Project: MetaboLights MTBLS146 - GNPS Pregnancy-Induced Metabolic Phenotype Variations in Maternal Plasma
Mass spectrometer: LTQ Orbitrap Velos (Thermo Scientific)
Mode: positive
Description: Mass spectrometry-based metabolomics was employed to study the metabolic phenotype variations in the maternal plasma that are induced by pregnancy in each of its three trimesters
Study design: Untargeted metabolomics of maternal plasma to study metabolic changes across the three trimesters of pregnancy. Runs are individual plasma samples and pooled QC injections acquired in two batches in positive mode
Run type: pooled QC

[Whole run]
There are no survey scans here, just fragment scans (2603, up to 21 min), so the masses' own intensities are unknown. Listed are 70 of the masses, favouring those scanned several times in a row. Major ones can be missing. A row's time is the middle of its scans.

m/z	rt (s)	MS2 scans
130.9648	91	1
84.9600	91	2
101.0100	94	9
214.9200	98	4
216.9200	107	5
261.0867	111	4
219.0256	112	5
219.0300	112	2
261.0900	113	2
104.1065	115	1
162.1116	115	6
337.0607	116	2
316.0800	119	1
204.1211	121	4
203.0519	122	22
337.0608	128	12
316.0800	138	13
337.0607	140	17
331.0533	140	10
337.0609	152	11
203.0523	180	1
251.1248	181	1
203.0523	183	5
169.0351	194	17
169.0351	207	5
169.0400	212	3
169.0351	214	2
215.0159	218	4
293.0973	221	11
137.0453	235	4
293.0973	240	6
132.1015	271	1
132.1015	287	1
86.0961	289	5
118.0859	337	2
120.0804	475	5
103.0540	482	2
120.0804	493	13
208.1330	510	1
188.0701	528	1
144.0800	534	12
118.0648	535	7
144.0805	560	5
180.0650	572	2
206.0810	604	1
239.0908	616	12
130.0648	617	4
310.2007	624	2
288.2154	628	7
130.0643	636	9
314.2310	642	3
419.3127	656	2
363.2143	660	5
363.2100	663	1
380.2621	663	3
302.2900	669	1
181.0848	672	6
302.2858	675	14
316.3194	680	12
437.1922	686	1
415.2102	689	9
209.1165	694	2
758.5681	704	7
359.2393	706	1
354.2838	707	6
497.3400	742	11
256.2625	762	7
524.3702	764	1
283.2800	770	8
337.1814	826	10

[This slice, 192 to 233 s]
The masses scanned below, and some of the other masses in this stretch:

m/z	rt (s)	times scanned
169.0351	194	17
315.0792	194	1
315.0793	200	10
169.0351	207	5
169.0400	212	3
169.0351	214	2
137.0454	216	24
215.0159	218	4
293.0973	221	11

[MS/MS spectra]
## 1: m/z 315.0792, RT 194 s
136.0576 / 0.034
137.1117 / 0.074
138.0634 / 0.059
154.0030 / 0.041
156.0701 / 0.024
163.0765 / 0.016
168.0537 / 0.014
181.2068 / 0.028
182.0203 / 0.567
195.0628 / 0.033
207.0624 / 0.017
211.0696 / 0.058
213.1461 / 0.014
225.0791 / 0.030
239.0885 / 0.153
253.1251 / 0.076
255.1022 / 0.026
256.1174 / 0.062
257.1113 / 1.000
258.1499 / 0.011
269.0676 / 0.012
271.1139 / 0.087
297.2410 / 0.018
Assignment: The ion is C10H16N2NaO8+. A better scan would help confirm this. Much of the strong signal is not assigned to this ion.

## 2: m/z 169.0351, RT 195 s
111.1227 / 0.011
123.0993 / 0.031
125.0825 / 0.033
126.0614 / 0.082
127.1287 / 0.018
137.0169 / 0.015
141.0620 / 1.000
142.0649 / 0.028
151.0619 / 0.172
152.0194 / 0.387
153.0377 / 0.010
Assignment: Tentative composition C5H5N4O3+. A better scan would help confirm this. Much of the strong signal is not assigned to this ion.

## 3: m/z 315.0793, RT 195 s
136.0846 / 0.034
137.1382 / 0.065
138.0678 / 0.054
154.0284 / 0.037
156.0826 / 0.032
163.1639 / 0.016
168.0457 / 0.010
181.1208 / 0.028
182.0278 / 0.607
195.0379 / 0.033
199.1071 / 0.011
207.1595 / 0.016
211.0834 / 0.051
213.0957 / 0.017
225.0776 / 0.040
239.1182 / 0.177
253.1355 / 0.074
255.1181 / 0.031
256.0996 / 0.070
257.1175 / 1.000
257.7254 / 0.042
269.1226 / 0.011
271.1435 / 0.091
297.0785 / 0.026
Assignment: Tentative composition C10H16N2NaO8+. A better scan would help confirm this. Much of the strong signal is not assigned to this ion.

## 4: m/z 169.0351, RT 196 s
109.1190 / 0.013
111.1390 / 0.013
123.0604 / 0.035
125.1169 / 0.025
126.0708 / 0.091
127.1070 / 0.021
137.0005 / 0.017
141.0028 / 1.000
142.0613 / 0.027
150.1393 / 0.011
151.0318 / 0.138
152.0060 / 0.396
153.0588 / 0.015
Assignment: Likely Uric acid, O=c1[nH]c(=O)c2[nH]c(O)nc2[nH]1 or a close isomer (C5H4N4O3, [M+H]+). A better scan would help confirm this. Confidence 0.74.
Chance of each structure for C5H4N4O3 [M+H]+: Uric acid, O=c1[nH]c(=O)c2[nH]c(O)nc2[nH]1: 16%; none of these: 84%

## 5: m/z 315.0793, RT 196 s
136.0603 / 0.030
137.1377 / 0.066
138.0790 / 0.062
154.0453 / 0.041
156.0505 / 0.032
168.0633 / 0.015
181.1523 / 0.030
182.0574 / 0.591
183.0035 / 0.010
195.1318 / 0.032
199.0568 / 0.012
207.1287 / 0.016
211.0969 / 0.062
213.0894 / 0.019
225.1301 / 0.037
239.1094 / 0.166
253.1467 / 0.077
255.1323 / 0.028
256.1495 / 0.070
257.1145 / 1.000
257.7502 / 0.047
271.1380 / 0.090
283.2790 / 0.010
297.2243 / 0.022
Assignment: The ion is C10H16N2NaO8+. A better scan would help confirm this. Much of the strong signal is not assigned to this ion.

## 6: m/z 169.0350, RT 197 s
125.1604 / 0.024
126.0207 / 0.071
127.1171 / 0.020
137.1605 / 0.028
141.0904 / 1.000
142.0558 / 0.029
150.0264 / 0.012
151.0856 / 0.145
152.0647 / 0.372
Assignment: The ion is C5H5N4O3+. A better scan would help confirm this. Much of the strong signal is not assigned to this ion.

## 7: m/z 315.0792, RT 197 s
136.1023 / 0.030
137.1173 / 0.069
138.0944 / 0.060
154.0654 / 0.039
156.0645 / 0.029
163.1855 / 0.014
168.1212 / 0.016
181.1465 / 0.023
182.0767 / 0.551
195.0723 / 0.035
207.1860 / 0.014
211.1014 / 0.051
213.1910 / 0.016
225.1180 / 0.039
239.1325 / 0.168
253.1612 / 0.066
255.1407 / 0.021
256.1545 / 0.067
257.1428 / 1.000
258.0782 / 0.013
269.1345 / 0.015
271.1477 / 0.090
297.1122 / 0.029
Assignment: Tentative composition C10H16N2NaO8+. A better scan would help confirm this. Much of the strong signal is not assigned to this ion.

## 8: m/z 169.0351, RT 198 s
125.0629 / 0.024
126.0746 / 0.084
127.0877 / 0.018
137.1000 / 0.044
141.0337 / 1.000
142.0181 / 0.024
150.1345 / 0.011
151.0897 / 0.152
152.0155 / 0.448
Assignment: Tentative composition C5H5N4O3+. A better scan would help confirm this. Much of the strong signal is not assigned to this ion.

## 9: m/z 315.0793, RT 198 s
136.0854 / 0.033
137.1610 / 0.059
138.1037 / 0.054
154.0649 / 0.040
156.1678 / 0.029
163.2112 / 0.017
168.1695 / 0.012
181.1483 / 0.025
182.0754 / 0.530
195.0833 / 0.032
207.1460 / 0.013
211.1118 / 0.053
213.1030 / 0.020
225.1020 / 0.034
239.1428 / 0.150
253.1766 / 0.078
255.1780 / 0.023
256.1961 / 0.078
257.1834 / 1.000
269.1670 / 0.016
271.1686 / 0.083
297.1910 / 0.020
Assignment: Tentative composition C10H16N2NaO8+. A better scan would help confirm this. Much of the strong signal is not assigned to this ion.

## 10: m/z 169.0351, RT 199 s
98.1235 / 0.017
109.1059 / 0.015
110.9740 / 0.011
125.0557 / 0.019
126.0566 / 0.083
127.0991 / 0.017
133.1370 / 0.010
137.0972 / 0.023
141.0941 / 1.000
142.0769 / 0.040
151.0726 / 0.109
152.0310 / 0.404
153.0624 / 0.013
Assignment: The ion is C5H5N4O3+. A better scan would help confirm this. Much of the strong signal is not assigned to this ion.

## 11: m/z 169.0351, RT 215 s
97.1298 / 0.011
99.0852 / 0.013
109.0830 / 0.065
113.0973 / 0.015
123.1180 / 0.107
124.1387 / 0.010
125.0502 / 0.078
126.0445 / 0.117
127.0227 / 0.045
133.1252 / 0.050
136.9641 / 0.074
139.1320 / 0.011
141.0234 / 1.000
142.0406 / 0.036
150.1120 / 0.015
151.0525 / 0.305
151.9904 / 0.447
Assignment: Tentative composition C5H5N4O3+. A better scan would help confirm this. Much of the strong signal is not assigned to this ion.

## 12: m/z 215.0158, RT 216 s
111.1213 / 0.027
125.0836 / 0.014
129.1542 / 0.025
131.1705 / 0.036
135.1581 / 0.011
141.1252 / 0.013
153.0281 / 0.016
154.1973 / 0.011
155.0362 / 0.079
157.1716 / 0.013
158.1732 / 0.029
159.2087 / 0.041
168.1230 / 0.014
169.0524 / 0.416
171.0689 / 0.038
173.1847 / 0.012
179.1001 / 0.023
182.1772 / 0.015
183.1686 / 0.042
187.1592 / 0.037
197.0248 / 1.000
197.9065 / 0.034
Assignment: Tentative composition C6H8NaO7+. A better scan would help confirm this. Much of the strong signal is not assigned to this ion.

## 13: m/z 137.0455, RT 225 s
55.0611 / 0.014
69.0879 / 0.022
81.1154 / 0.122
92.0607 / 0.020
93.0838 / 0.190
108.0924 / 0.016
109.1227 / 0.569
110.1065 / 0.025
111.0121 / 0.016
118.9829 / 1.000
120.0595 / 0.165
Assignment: Tentative composition C5H5N4O+. A better scan would help confirm this. Much of the strong signal is not assigned to this ion.

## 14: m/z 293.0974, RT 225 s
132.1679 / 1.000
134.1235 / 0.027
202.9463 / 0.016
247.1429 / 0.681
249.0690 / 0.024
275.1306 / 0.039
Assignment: Likely metal adduct ion. A better scan would help confirm this. Confidence 0.79.

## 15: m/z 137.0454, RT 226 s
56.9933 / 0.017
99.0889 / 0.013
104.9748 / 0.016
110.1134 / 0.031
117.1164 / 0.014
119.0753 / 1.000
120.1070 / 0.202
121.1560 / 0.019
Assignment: Tentative composition C5H5N4O+. A better scan would help confirm this. Much of the strong signal is not assigned to this ion.

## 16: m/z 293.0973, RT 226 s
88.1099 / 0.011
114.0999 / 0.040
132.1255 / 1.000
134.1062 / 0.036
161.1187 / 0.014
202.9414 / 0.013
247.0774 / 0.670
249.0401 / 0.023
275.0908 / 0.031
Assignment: Tentative composition C10H17N2O8+. Another ion of the same compound would help confirm this.

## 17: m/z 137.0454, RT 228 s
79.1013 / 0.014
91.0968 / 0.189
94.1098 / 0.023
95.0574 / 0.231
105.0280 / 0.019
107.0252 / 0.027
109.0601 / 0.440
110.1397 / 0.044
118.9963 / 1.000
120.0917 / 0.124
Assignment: Tentative composition C5H5N4O+. A better scan would help confirm this. Much of the strong signal is not assigned to this ion.

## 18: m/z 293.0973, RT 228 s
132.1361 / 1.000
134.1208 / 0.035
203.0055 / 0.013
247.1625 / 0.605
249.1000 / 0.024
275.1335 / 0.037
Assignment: Tentative composition C10H17N2O8+. Another ion of the same compound would help confirm this. Much of the strong signal is not assigned to this ion.

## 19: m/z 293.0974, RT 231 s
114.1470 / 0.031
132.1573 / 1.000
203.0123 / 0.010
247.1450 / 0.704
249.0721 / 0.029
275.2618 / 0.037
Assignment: Tentative composition C10H17N2O8+. Another ion of the same compound would help confirm this. Much of the strong signal is not assigned to this ion.

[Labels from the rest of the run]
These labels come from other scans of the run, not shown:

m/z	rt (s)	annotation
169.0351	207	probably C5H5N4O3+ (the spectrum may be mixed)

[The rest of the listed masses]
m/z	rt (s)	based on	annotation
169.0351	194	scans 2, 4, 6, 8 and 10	likely Uric acid or an isomer, C5H4N4O3 [M+H]+
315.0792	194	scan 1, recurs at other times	probably C10H16N2NaO8+ (the spectrum may be mixed) (perhaps background, or a peak's tail)
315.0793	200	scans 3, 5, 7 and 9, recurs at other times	tentatively C10H16N2NaO8+ (the spectrum may be mixed) (perhaps background, or a peak's tail)
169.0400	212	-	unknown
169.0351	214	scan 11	tentatively C5H5N4O3+ (the spectrum may be mixed)
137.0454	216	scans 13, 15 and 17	tentatively C5H5N4O+ (the spectrum may be mixed)
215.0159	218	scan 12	tentatively C6H8NaO7+ (the spectrum may be mixed)
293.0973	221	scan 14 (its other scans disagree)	probably a metal adduct ion